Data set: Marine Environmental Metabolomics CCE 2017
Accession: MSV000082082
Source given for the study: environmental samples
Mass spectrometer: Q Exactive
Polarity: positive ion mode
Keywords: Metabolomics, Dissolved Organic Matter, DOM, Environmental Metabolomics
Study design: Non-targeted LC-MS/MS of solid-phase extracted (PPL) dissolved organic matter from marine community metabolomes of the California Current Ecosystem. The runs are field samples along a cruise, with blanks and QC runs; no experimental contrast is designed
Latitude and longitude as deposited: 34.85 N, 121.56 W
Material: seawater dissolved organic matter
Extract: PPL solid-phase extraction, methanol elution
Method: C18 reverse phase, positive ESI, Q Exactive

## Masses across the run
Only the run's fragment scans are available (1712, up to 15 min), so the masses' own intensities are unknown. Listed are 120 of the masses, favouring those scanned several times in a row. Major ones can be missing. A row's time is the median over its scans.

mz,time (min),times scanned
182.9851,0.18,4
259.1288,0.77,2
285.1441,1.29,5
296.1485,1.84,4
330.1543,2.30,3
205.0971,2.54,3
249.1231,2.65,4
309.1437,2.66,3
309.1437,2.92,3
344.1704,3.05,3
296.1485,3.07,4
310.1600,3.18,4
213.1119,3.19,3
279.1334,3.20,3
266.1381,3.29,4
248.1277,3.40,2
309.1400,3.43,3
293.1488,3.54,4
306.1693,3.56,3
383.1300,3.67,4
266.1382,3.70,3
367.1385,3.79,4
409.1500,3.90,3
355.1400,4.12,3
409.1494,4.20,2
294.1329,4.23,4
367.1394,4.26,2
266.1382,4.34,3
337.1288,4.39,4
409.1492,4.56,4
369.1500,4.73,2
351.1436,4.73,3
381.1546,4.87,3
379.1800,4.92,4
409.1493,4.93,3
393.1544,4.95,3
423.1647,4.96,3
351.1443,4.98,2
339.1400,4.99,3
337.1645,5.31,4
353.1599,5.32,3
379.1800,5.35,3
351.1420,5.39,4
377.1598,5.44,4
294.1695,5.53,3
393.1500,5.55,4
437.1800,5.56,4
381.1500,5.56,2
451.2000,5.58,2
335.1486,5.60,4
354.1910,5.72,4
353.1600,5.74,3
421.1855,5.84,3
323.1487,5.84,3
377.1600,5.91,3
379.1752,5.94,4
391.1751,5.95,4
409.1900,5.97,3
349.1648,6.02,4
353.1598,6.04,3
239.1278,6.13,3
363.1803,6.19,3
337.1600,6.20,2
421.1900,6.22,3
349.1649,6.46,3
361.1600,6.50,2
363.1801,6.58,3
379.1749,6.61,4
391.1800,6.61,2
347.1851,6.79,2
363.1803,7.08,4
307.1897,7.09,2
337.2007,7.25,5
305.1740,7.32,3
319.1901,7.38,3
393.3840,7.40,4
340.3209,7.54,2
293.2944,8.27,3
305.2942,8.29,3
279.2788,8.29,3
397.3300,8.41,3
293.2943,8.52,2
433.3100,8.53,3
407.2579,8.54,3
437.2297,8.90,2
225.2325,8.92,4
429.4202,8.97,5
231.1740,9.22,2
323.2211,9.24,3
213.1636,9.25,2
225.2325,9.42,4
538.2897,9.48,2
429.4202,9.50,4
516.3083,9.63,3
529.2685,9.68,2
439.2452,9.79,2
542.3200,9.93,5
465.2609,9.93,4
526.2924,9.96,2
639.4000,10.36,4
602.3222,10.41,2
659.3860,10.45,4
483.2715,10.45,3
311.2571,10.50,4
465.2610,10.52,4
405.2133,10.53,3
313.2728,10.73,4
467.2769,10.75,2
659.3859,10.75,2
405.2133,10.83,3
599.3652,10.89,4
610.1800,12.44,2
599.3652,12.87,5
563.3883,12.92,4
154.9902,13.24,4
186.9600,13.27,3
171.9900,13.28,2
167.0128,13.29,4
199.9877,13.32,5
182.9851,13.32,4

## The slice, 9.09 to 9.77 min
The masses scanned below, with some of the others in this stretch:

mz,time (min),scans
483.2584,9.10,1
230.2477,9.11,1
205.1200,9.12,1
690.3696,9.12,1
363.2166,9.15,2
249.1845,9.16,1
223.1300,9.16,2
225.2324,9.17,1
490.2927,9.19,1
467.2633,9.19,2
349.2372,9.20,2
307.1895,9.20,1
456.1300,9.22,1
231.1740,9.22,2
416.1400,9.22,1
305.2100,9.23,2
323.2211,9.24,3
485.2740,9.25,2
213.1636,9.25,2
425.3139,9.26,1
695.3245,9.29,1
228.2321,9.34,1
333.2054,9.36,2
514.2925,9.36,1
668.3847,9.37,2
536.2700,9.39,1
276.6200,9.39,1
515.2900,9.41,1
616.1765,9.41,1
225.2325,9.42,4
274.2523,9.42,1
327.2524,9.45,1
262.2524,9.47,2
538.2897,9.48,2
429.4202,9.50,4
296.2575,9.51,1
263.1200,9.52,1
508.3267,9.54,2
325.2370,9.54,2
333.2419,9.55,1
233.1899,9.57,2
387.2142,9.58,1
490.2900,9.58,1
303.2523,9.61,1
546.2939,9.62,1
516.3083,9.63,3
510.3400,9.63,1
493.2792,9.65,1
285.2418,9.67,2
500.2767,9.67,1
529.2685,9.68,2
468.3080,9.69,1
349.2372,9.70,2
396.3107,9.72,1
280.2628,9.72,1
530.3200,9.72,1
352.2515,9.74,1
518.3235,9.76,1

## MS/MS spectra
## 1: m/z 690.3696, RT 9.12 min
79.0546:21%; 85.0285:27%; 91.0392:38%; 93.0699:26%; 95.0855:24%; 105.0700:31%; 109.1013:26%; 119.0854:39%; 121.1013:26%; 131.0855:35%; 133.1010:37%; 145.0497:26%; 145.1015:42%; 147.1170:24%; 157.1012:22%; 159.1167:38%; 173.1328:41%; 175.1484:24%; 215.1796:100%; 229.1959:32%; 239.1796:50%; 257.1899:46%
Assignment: Best ion formula, uncertain: C33H56NO14+.
Peak assignments: 257.1899 = C18H25O+; 239.1796 = C18H23+; 229.1959 = C17H25+; 215.1796 = C16H23+; 175.1484 = C13H19+; 173.1328 = C13H17+; 159.1167 = C12H15+; 157.1012 = C12H13+; 147.1170 = C11H15+; 145.0497 = C6H9O4+; 131.0855 = C10H11+; 121.1013 = C9H13+; 119.0854 = C9H11+; 109.1013 = C8H13+; 105.0700 = C8H9+; 95.0855 = C7H11+; 93.0699 = C7H9+; 91.0392 = C3H7O3+; 85.0285 = C4H5O2+; 79.0546 = C6H7+

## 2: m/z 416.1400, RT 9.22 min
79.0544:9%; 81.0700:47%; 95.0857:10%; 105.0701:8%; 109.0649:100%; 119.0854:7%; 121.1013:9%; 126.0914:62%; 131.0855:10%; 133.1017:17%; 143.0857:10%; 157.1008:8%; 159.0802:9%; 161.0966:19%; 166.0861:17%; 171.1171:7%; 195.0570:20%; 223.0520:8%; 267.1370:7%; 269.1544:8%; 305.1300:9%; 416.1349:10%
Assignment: Best ion formula, uncertain: C20H28Cl2NO4+. (p = 0.62).
Peak assignments: 416.1349 = C20H28Cl2NO4+ precursor; 305.1300 = C18H22ClO2+; 269.1544 = C18H21O2+; 223.0520 = C12H12ClO2+; 195.0570 = C11H12ClO+; 171.1171 = C13H15+; 166.0861 = C9H12NO2+; 161.0966 = C11H13O+; 159.0802 = C11H11O+; 157.1008 = C12H13+; 143.0857 = C11H11+; 131.0855 = C10H11+; 126.0914 = C7H12NO+; 121.1013 = C9H13+; 119.0854 = C9H11+; 109.0649 = C7H9O+; 105.0701 = C8H9+; 95.0857 = C7H11+; 81.0700 = C6H9+; 79.0544 = C6H7+

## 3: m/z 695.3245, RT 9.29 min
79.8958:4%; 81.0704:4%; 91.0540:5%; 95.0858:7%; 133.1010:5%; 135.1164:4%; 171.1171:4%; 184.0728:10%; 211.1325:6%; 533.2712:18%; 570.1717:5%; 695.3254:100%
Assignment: Neutral losses: C6H10O5 to 533.2712. Candidate ion formulas, none certain: C33H52NaO14+ 0.59. Top candidate: [M+Na]+ of C33H52O14. Under C33H52NaO14+: fragment formulas: 533.2712 C27H42NaO9+, 211.1325 C12H19O3+, 171.1171 C13H15+, 135.1164 C10H15+, 95.0858 C7H11+, 91.0540 C7H7+, 81.0704 C6H9+.

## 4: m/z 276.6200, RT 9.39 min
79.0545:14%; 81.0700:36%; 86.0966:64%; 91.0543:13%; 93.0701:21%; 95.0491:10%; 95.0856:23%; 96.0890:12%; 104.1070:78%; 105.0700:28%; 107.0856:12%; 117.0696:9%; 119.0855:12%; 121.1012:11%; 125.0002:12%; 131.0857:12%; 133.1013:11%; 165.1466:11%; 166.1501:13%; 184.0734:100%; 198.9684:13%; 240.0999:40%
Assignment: Unassigned.

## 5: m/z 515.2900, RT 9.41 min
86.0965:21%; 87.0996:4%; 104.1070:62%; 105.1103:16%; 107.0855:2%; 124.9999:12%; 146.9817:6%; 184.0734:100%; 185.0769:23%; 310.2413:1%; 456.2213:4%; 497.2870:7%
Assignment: Best ion formula, uncertain: C25H44N2O7P+. Another ion of the same compound would help confirm this. (p = 0.57).
Peak assignments: 184.0734 = C5H15NO4P+; 124.9999 = C2H6O4P+; 104.1070 = C5H14NO+; 86.0965 = C5H12N+

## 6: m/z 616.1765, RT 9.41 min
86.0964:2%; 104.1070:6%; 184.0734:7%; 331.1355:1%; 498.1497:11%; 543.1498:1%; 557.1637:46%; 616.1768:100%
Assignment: By mass alone: 104.1070 C5H14NO+. Candidate ion formulas, none certain: C28H30N3O13+ 0.38.

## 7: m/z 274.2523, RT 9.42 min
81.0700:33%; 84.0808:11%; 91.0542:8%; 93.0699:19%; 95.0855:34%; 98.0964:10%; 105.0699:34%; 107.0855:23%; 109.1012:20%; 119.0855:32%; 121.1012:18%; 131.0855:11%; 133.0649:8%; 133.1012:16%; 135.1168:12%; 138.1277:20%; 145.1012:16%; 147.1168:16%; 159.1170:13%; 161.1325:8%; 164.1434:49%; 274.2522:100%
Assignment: Ion C19H32N+, likely [M+H]+ of C19H31N; structure open. (p = 0.75).
Peak assignments: 274.2522 = C19H32N+ precursor; 164.1434 = C11H18N+; 161.1325 = C12H17+; 159.1170 = C12H15+; 147.1168 = C11H15+; 138.1277 = C9H16N+; 135.1168 = C10H15+; 131.0855 = C10H11+; 121.1012 = C9H13+; 119.0855 = C9H11+; 109.1012 = C8H13+; 107.0855 = C8H11+; 105.0699 = C8H9+; 98.0964 = C6H12N+; 95.0855 = C7H11+; 93.0699 = C7H9+; 91.0542 = C7H7+; 84.0808 = C5H10N+; 81.0700 = C6H9+

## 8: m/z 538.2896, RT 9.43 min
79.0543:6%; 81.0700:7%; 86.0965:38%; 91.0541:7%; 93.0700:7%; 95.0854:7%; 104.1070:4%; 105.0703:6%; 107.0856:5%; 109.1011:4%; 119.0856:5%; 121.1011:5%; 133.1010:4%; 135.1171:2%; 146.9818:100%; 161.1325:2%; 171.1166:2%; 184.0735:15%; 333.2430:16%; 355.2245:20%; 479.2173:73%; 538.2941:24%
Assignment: Ion C26H46NNaO7P+, likely [M+Na]+ of C26H46NO7P; structure open. (p = 0.96). Class: Glycerophospholipids.
Peak assignments: 538.2941 = C26H46NNaO7P+ precursor; 479.2173 = C23H37NaO7P+ (loss of C3H9N); 333.2430 = C21H33O3+; 146.9818 = C2H5NaO4P+; 121.1011 = C9H13+; 119.0856 = C9H11+; 107.0856 = C8H11+; 105.0703 = C8H9+; 95.0854 = C7H11+; 93.0700 = C7H9+; 91.0541 = C7H7+; 86.0965 = C5H12N+; 81.0700 = C6H9+; 79.0543 = C6H7+

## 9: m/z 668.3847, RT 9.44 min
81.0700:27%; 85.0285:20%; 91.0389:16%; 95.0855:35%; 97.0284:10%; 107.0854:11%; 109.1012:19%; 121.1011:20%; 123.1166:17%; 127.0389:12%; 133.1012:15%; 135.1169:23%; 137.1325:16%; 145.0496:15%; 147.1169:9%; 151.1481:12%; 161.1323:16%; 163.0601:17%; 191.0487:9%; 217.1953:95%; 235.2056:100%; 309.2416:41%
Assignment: Best ion formula, uncertain: C31H58NO14+.
Peak assignments: 309.2416 = C19H33O3+; 235.2056 = C16H27O+; 217.1953 = C16H25+; 163.0601 = C6H11O5+; 161.1323 = C12H17+; 151.1481 = C11H19+; 147.1169 = C11H15+; 145.0496 = C6H9O4+; 137.1325 = C10H17+; 135.1169 = C10H15+; 127.0389 = C6H7O3+; 123.1166 = C9H15+; 121.1011 = C9H13+; 109.1012 = C8H13+; 107.0854 = C8H11+; 97.0284 = C5H5O2+; 95.0855 = C7H11+; 91.0389 = C3H7O3+; 85.0285 = C4H5O2+; 81.0700 = C6H9+

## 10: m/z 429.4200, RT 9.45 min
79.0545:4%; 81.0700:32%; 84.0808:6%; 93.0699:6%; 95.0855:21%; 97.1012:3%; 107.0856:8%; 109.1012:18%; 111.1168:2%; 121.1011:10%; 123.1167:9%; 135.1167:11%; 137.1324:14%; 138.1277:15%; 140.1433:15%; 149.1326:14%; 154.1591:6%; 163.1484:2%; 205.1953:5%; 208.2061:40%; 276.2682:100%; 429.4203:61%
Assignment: Tentatively CC(C)=CCNCCCCN(CC=C(C)C)CC1C(C)=CCC2C(C)(C)CCCC12C or a related isomer (C29H52N2, [M+H]+). (p = 0.51).
Peak assignments: 429.4203 = C29H53N2+ precursor; 276.2682 = C19H34N+; 208.2061 = C14H26N+; 205.1953 = C15H25+; 154.1591 = C10H20N+; 149.1326 = C11H17+; 140.1433 = C9H18N+; 138.1277 = C9H16N+; 137.1324 = C10H17+; 135.1167 = C10H15+; 123.1167 = C9H15+; 121.1011 = C9H13+; 109.1012 = C8H13+; 107.0856 = C8H11+; 95.0855 = C7H11+; 93.0699 = C7H9+; 84.0808 = C5H10N+; 81.0700 = C6H9+
Chance of each structure for C29H52N2 [M+H]+: CC(C)=CCNCCCCN(CC=C(C)C)CC1C(C)=CCC2C(C)(C)CCCC12C 0.19; CC(C)=CCCC(C)=CCCC(C)=CCNCCCCNCC=C(C)CCC=C(C)C (in silico) 0.10; other 0.71

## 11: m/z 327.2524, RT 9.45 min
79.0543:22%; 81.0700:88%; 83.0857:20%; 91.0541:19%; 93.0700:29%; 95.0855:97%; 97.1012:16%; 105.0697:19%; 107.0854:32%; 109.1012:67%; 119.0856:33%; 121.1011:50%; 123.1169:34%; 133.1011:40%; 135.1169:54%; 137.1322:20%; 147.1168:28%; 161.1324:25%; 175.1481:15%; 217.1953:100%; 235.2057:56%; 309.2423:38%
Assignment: A weak lead: MG 16:2, C19H34O4, [M+H]+. (p = 0.68).
Peak assignments: 309.2423 = C19H33O3+ (loss of H2O); 235.2057 = C16H27O+ (loss of C3H8O3); 217.1953 = C16H25+; 175.1481 = C13H19+; 161.1324 = C12H17+; 147.1168 = C11H15+; 137.1322 = C10H17+; 135.1169 = C10H15+; 123.1169 = C9H15+; 121.1011 = C9H13+; 119.0856 = C9H11+; 109.1012 = C8H13+; 107.0854 = C8H11+; 105.0697 = C8H9+; 97.1012 = C7H13+; 95.0855 = C7H11+; 93.0700 = C7H9+; 91.0541 = C7H7+; 83.0857 = C6H11+; 81.0700 = C6H9+; 79.0543 = C6H7+

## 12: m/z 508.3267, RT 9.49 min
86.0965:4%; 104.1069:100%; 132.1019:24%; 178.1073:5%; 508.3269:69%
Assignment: [M+H]+ of C28H45NO7; probably CCC=CCC=CCC=CCC=CCC=CCC(=O)OCC(O)COC(OCC[N+](C)(C)C)C(=O)[O-] or a near isomer. (p = 0.71).
Peak assignments: 508.3269 = C28H46NO7+ precursor; 178.1073 = C7H16NO4+; 132.1019 = C6H14NO2+; 104.1069 = C5H14NO+; 86.0965 = C5H12N+

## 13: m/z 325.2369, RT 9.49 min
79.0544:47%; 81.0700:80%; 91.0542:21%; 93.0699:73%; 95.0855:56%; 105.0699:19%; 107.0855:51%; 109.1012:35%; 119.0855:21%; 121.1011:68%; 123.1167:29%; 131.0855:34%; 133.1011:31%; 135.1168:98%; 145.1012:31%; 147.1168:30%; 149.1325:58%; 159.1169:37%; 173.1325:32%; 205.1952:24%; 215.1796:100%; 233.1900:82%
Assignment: Likely the lipid MG 16:3 (C19H32O4, [M+H]+). (p = 0.88).
Peak assignments: 233.1900 = C16H25O+ (loss of C3H8O3); 215.1796 = C16H23+; 205.1952 = C15H25+; 173.1325 = C13H17+; 159.1169 = C12H15+; 149.1325 = C11H17+; 147.1168 = C11H15+; 135.1168 = C10H15+; 131.0855 = C10H11+; 123.1167 = C9H15+; 121.1011 = C9H13+; 119.0855 = C9H11+; 109.1012 = C8H13+; 107.0855 = C8H11+; 105.0699 = C8H9+; 95.0855 = C7H11+; 93.0699 = C7H9+; 91.0542 = C7H7+; 81.0700 = C6H9+; 79.0544 = C6H7+

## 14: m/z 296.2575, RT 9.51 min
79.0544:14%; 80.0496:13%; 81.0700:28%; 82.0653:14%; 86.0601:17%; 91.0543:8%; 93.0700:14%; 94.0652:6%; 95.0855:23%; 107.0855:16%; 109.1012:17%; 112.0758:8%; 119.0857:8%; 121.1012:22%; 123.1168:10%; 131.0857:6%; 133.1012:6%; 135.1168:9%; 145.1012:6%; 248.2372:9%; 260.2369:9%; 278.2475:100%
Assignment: A weak lead: SPB 18:3;O2, C18H33NO2, [M+H]+. (p = 0.63).
Peak assignments: 278.2475 = C18H32NO+ (loss of H2O); 260.2369 = C18H30N+ (loss of 2 H2O); 248.2372 = C17H30N+ (loss of CH4O2); 135.1168 = C10H15+; 131.0857 = C10H11+; 123.1168 = C9H15+; 121.1012 = C9H13+; 119.0857 = C9H11+; 112.0758 = C6H10NO+; 109.1012 = C8H13+; 107.0855 = C8H11+; 95.0855 = C7H11+; 94.0652 = C6H8N+; 93.0700 = C7H9+; 91.0543 = C7H7+; 86.0601 = C4H8NO+; 82.0653 = C5H8N+; 81.0700 = C6H9+; 80.0496 = C5H6N+; 79.0544 = C6H7+

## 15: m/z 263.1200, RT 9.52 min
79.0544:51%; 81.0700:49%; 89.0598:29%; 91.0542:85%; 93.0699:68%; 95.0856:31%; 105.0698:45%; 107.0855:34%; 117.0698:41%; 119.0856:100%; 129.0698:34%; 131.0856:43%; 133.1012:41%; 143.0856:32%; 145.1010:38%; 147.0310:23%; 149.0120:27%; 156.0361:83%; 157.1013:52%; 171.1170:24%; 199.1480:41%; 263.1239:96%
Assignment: By mass alone: 171.1170 C13H15+, 157.1013 C12H13+, 143.0856 C11H11+, 131.0856 C10H11+, 129.0698 C10H9+, 119.0856 C9H11+, 117.0698 C9H9+, 107.0855 C8H11+, 105.0698 C8H9+, 95.0856 C7H11+, 93.0699 C7H9+, 91.0542 C7H7+, 89.0598 C4H9O2+, 81.0700 C6H9+, 79.0544 C6H7+. Often a marker: 91.0542 (benzyl or tropylium), 89.0598 (polyethylene glycol unit); isomers are possible.

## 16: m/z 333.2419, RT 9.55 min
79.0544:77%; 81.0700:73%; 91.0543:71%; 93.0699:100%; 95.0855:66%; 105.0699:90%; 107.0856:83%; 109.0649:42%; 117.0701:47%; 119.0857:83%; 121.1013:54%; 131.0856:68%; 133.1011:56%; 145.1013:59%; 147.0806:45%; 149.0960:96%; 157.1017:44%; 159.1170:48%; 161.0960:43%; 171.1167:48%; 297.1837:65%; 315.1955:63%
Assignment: Ion C21H33O3+, likely [M+H]+ of C21H32O3; structure open. (p = 0.72).
Peak assignments: 171.1167 = C13H15+; 161.0960 = C11H13O+; 159.1170 = C12H15+; 157.1017 = C12H13+; 149.0960 = C10H13O+; 147.0806 = C10H11O+; 131.0856 = C10H11+; 121.1013 = C9H13+; 119.0857 = C9H11+; 117.0701 = C9H9+; 109.0649 = C7H9O+; 107.0856 = C8H11+; 105.0699 = C8H9+; 95.0855 = C7H11+; 93.0699 = C7H9+; 91.0543 = C7H7+; 81.0700 = C6H9+; 79.0544 = C6H7+

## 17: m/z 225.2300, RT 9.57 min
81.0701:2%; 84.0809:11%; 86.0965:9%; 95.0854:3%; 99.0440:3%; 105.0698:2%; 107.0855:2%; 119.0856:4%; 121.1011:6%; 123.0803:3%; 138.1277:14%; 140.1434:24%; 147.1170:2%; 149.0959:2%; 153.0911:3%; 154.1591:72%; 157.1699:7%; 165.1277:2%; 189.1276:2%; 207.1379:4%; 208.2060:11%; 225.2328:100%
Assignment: Ion C14H29N2+, likely [M+H]+ of C14H28N2; structure open. (p = 0.83).
Peak assignments: 225.2328 = C14H29N2+ precursor; 208.2060 = C14H26N+ (loss of NH3); 157.1699 = C9H21N2+ (loss of C5H8); 154.1591 = C10H20N+ (loss of C4H9N); 140.1434 = C9H18N+ (loss of C5H11N); 138.1277 = C9H16N+ (loss of C5H13N); 121.1011 = C9H13+; 119.0856 = C9H11+; 86.0965 = C5H12N+; 84.0809 = C5H10N+

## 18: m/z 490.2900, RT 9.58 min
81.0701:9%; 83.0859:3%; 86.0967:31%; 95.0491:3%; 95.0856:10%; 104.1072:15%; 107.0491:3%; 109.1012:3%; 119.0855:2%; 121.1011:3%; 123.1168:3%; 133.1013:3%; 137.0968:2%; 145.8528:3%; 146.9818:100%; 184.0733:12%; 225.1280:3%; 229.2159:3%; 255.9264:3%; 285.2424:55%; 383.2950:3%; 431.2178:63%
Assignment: A weak lead: LPC 14:0, C22H46NO7P, [M+Na]+. (p = 0.66).
Peak assignments: 431.2178 = C19H37NaO7P+ (loss of C3H9N); 285.2424 = C17H33O3+; 146.9818 = C2H5NaO4P+; 104.1072 = C5H14NO+; 95.0856 = C7H11+; 86.0967 = C5H12N+; 81.0701 = C6H9+

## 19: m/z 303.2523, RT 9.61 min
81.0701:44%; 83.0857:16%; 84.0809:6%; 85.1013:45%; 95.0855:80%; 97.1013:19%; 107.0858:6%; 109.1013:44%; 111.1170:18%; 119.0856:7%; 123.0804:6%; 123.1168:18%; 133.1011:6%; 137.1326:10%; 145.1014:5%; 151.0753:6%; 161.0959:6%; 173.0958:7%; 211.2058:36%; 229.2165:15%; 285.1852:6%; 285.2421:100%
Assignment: A weak lead: MG 14:0, C17H34O4, [M+H]+. (p = 0.63).
Peak assignments: 285.2421 = C17H33O3+ (loss of H2O); 229.2165 = C14H29O2+ (loss of C3H6O2); 211.2058 = C14H27O+ (loss of C3H8O3); 137.1326 = C10H17+; 123.1168 = C9H15+; 123.0804 = C8H11O+; 119.0856 = C9H11+; 111.1170 = C8H15+; 109.1013 = C8H13+; 107.0858 = C8H11+; 97.1013 = C7H13+; 95.0855 = C7H11+; 85.1013 = C6H13+; 83.0857 = C6H11+; 81.0701 = C6H9+

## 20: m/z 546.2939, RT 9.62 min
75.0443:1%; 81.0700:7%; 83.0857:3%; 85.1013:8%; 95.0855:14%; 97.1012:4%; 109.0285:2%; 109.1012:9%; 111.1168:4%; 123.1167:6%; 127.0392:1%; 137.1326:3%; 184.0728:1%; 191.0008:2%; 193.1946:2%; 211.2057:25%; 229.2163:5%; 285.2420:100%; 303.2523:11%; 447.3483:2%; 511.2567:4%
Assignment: A weak lead: SQMG 14:0, C23H44O11S, [M+NH4]+. (p = 0.67).
Peak assignments: 303.2523 = C17H35O4+; 285.2420 = C17H33O3+; 229.2163 = C14H29O2+; 211.2057 = C14H27O+; 123.1167 = C9H15+; 111.1168 = C8H15+; 109.1012 = C8H13+; 97.1012 = C7H13+; 95.0855 = C7H11+; 85.1013 = C6H13+; 81.0700 = C6H9+

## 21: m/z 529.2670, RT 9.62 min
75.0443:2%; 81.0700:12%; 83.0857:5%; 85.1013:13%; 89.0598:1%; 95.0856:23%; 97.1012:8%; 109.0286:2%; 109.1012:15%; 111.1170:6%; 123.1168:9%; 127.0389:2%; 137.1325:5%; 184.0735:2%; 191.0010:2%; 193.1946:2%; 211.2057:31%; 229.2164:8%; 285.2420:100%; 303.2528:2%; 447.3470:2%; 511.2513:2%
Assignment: Elutes with scan 20, and together they fit one molecule, C23H44O11S, as [M+NH4]+ there and [M+H]+ here. Likely the lipid SQMG 14:0 (C23H44O11S, [M+H]+). (p = 0.83).
Peak assignments: 285.2420 = C17H33O3+; 229.2164 = C14H29O2+; 211.2057 = C14H27O+; 137.1325 = C10H17+; 123.1168 = C9H15+; 111.1170 = C8H15+; 109.1012 = C8H13+; 97.1012 = C7H13+; 95.0856 = C7H11+; 85.1013 = C6H13+; 83.0857 = C6H11+; 81.0700 = C6H9+

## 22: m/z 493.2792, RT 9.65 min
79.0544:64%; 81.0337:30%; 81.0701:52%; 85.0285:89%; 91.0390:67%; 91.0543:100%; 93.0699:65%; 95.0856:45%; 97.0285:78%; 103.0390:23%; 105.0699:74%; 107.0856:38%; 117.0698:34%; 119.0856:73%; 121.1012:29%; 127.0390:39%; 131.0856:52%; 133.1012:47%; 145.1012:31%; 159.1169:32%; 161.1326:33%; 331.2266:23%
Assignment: Composition C27H41O8+; not identified further. (p = 0.97).
Peak assignments: 331.2266 = C21H31O3+; 161.1326 = C12H17+; 159.1169 = C12H15+; 131.0856 = C10H11+; 127.0390 = C6H7O3+; 121.1012 = C9H13+; 119.0856 = C9H11+; 117.0698 = C9H9+; 107.0856 = C8H11+; 105.0699 = C8H9+; 103.0390 = C4H7O3+; 97.0285 = C5H5O2+; 95.0856 = C7H11+; 93.0699 = C7H9+; 91.0543 = C7H7+; 91.0390 = C3H7O3+; 85.0285 = C4H5O2+; 81.0701 = C6H9+; 81.0337 = C5H5O+; 79.0544 = C6H7+

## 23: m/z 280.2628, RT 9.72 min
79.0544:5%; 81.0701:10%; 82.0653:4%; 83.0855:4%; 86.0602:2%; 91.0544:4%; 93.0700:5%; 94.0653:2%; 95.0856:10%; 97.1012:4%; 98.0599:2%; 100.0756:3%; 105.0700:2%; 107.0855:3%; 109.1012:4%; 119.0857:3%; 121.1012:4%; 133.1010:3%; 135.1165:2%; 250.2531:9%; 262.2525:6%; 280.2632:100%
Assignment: Composition C18H34NO+; not identified further. (p = 0.98).
Peak assignments: 280.2632 = C18H34NO+ precursor; 262.2525 = C18H32N+ (loss of H2O); 250.2531 = C17H32N+ (loss of CH2O); 135.1165 = C10H15+; 121.1012 = C9H13+; 119.0857 = C9H11+; 109.1012 = C8H13+; 107.0855 = C8H11+; 105.0700 = C8H9+; 100.0756 = C5H10NO+; 98.0599 = C5H8NO+; 97.1012 = C7H13+; 95.0856 = C7H11+; 94.0653 = C6H8N+; 93.0700 = C7H9+; 91.0544 = C7H7+; 86.0602 = C4H8NO+; 83.0855 = C6H11+; 82.0653 = C5H8N+; 81.0701 = C6H9+; 79.0544 = C6H7+

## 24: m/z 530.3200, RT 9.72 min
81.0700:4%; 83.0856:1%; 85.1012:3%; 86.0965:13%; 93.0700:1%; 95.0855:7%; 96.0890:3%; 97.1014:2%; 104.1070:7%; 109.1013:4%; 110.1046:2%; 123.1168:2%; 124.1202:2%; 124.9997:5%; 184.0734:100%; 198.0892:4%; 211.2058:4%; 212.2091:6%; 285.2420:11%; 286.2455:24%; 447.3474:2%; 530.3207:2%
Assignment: By mass alone: 104.1070 C5H14NO+, 95.0855 C7H11+, 86.0965 C5H12N+. Candidate ion formulas, none certain: C25H50NNaO7P+ 0.27.

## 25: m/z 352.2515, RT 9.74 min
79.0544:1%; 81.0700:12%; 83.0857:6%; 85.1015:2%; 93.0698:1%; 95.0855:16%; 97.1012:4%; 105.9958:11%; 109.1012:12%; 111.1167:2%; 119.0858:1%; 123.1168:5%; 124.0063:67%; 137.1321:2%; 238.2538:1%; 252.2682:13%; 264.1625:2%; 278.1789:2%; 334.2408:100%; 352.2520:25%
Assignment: Ion C17H38NO4S+, likely [M+H]+ of C17H37NO4S; structure open. (p = 0.99). Class: Organic sulfonic acids and derivatives.
Peak assignments: 352.2520 = C17H38NO4S+ precursor; 334.2408 = C17H36NO3S+ (loss of H2O); 252.2682 = C17H34N+; 124.0063 = C2H6NO3S+; 123.1168 = C9H15+; 109.1012 = C8H13+; 105.9958 = C2H4NO2S+; 97.1012 = C7H13+; 95.0855 = C7H11+; 83.0857 = C6H11+; 81.0700 = C6H9+

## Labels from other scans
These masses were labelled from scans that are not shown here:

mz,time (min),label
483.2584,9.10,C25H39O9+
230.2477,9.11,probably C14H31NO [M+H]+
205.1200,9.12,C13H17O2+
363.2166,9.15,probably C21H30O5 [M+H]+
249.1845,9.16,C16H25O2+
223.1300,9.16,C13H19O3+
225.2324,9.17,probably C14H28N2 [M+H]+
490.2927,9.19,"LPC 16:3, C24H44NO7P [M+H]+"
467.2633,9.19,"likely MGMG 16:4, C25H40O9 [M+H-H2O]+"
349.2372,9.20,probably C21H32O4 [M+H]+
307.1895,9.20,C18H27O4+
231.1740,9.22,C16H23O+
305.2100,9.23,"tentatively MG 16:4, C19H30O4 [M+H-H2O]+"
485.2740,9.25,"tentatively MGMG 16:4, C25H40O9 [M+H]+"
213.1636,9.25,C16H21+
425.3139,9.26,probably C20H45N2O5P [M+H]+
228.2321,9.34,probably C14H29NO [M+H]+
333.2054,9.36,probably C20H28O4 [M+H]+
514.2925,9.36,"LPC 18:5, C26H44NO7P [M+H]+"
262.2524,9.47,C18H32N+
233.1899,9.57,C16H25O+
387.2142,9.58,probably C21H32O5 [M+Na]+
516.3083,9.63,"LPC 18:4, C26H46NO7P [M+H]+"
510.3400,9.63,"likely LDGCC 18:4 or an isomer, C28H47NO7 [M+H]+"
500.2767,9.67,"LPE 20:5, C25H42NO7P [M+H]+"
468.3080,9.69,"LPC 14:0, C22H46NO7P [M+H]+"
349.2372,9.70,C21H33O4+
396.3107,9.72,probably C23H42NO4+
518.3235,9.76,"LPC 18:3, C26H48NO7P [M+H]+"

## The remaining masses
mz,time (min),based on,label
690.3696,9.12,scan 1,tentatively C33H56NO14+
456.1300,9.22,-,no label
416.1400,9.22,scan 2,tentatively C20H28Cl2NO4+
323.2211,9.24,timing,probably [M+H]+ of the molecule that gives 305.2100 (tentatively MG 16:4)
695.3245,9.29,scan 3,no label
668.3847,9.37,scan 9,tentatively C31H58NO14+
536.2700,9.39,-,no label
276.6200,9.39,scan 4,no label
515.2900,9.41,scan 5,tentatively C25H44N2O7P+
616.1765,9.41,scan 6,no label
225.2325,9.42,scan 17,probably C14H28N2 [M+H]+
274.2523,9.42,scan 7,probably C19H31N [M+H]+
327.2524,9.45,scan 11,"tentatively MG 16:2, C19H34O4 [M+H]+"
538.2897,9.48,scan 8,probably C26H46NO7P [M+Na]+
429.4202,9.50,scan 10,"tentatively CC(C)=CCNCCCCN(CC=C(C)C)CC1C(C)=CCC2C(C)(C)CCCC12C or an isomer, C29H52N2 [M+H]+"
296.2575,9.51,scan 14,"tentatively SPB 18:3;O2, C18H33NO2 [M+H]+"
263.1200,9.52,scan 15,no label
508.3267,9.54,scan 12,"likely CCC=CCC=CCC=CCC=CCC=CCC(=O)OCC(O)COC(OCC[N+](C)(C)C)C(=O)[O-] or an isomer, C28H45NO7 [M+H]+"
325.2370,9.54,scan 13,"likely MG 16:3, C19H32O4 [M+H]+"
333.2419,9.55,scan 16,probably C21H32O3 [M+H]+
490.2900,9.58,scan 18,"tentatively LPC 14:0, C22H46NO7P [M+Na]+"
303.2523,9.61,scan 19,"tentatively MG 14:0, C17H34O4 [M+H]+"
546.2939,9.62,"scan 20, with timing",probably [M+NH4]+ of the molecule that gives 529.2685 (likely SQMG 14:0)
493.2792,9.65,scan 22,C27H41O8+
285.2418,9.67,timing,probably [M+H-H2O]+ of the molecule that gives 303.2523 (tentatively MG 14:0)
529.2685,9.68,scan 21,"likely SQMG 14:0, C23H44O11S [M+H]+"
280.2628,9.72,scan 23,C18H34NO+
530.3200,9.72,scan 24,no label
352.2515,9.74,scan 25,probably C17H37NO4S [M+H]+

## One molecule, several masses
- At 9.23 min, 2 masses probably come from one molecule, tentatively MG 16:4 (C19H30O4): 305.2100 [M+H-H2O]+ and 323.2211 [M+H]+.
- At 9.61 min, 2 masses probably come from one molecule, tentatively MG 14:0 (C17H34O4): 303.2523 [M+H]+ and 285.2418 [M+H-H2O]+.
- At 9.68 min, 2 masses probably come from one molecule, likely SQMG 14:0 (C23H44O11S): 529.2685 [M+H]+ and 546.2939 [M+NH4]+.